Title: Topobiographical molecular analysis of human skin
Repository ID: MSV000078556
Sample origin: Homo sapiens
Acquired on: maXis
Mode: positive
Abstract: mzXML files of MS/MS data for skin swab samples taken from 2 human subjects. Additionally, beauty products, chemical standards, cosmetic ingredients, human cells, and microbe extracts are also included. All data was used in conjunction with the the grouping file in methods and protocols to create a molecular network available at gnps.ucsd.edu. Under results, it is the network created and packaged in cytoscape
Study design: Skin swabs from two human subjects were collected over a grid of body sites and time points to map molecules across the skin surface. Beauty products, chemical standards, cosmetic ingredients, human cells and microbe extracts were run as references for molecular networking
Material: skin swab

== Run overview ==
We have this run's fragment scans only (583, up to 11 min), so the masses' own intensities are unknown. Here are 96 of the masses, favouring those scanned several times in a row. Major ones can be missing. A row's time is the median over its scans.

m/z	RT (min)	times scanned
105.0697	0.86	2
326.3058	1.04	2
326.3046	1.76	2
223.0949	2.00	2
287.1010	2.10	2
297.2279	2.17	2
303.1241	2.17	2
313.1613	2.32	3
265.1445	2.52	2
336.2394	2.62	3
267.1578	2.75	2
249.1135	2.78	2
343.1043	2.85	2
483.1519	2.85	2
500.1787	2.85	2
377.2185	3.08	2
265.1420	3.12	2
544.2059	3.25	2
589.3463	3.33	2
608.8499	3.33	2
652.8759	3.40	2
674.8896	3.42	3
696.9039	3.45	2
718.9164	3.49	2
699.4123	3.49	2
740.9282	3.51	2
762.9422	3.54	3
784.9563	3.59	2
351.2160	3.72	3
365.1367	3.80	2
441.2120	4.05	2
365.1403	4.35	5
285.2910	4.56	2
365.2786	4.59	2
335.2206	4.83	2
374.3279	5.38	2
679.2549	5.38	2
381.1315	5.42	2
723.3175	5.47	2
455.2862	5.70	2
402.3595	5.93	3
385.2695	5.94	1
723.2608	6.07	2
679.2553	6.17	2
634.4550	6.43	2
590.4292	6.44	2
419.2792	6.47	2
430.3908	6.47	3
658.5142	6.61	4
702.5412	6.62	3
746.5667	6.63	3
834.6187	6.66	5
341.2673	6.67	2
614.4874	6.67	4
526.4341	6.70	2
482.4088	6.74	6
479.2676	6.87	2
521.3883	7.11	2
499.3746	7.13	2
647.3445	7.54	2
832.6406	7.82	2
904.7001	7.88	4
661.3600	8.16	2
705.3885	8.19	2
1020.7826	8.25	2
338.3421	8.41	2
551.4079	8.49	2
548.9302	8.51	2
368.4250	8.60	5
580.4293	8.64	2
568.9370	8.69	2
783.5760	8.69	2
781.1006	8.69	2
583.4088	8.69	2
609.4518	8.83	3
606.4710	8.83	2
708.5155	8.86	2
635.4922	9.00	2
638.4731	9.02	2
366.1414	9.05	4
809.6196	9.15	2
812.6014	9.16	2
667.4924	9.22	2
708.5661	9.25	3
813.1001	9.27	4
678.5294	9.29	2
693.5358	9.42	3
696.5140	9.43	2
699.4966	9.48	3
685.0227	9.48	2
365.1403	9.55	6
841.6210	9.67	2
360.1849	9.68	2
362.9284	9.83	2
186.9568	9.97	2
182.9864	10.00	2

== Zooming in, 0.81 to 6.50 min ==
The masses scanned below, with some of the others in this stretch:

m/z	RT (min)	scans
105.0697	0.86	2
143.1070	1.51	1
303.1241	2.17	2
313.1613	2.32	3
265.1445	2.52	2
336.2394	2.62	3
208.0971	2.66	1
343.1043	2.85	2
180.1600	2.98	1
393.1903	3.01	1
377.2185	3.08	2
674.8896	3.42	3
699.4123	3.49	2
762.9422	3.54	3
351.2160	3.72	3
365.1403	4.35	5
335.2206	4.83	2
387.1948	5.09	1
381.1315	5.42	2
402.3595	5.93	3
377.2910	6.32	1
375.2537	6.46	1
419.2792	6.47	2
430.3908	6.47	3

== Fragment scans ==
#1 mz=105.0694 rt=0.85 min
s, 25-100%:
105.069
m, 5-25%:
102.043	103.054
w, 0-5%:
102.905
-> Ion formula C8H9+; adduct and structure open.

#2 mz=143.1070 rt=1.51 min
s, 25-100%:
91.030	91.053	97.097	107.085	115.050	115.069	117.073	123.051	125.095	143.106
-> Ion formula C8H15O2+; adduct and structure open. Some main peaks are unassigned, so the spectrum may be mixed.

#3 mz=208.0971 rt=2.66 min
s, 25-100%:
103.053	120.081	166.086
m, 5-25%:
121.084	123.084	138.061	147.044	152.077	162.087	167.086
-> [M+H]+ of C11H13NO3; best candidate, uncertain: N-acetylphenylalanine, CC(=O)NC(Cc1ccccc1)C(=O)O. Class: Carboxylic acids and derivatives.
Candidates for C11H13NO3 [M+H]+, with the chance of each:
  N-acetylphenylalanine, CC(=O)NC(Cc1ccccc1)C(=O)O (0.60)
  other (0.40)
Peak assignments:
  166.086 C9H12NO2+ (loss of C2H2O)
  147.044 C9H7O2+ (loss of C2H7NO)
  120.081 C8H10N+ (loss of C3H4O3)
  103.053 C8H7+

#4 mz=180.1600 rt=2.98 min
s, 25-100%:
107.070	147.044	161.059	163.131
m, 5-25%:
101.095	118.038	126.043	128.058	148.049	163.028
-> Tentative composition C8H22NO3+.
Peak assignments:
  163.131 C8H19O3+ (loss of NH3)
  107.070 C4H11O3+ (loss of C4H11N)
  101.095 C6H13O+

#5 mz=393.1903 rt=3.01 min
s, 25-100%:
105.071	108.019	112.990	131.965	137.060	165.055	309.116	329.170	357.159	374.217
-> Tentative composition C19H30NaO7+. Another ion of the same compound would help confirm this.
Peak assignments:
  329.170 C18H26NaO4+ (loss of CH2O2 + H2O)
  165.055 C9H9O3+
  137.060 C8H9O2+
  105.071 C8H9+

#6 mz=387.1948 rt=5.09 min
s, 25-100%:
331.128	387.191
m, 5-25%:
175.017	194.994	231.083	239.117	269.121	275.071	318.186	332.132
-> Tentative composition C21H27N2O5+.
Peak assignments:
  387.191 precursor
  331.128 C17H19N2O5+ (loss of C4H8)
  239.117 C15H15N2O+

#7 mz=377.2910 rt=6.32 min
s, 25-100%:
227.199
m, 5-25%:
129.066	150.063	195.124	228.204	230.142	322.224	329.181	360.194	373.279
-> Tentatively 2-[2-[2-(2-hydroxyethoxy)ethoxy]ethoxy]ethyl dodecanoate, CCCCCCCCCCCC(=O)OCCOCCOCCOCCO or a related isomer (C20H40O6, [M+H]+).
Peak assignments:
  227.199 C14H27O2+
  195.124 C8H19O5+

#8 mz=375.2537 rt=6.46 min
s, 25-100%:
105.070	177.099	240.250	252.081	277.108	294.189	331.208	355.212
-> Tentative composition C23H35O4+. This scan alone may not settle the call.

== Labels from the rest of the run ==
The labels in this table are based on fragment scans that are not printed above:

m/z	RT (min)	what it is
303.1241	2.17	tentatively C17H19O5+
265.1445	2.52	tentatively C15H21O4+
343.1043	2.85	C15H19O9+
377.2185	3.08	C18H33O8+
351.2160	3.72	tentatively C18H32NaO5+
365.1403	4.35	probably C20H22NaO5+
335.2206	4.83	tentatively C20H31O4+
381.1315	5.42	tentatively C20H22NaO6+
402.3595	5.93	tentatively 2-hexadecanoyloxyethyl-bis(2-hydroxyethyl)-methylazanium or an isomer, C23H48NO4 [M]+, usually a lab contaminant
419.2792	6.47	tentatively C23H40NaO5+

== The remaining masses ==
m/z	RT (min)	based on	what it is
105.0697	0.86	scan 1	probably C8H9+
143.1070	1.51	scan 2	probably C8H15O2+ (the spectrum may be mixed)
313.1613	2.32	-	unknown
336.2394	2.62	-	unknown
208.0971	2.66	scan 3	tentatively N-acetylphenylalanine, C11H13NO3 [M+H]+
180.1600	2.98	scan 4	tentatively C8H22NO3+
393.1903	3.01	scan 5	tentatively C19H30NaO7+
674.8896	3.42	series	probably an ethoxylated polymer, in a series with steps of C2H4O
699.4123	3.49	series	probably an ethoxylated polymer, in a series with steps of C2H4O
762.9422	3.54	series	probably an ethoxylated polymer, in a series with steps of C2H4O
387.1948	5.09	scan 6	tentatively C21H27N2O5+
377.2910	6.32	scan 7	tentatively 2-[2-[2-(2-hydroxyethoxy)ethoxy]ethoxy]ethyl dodecanoate or an isomer, C20H40O6 [M+H]+, usually a lab contaminant
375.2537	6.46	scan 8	tentatively C23H35O4+
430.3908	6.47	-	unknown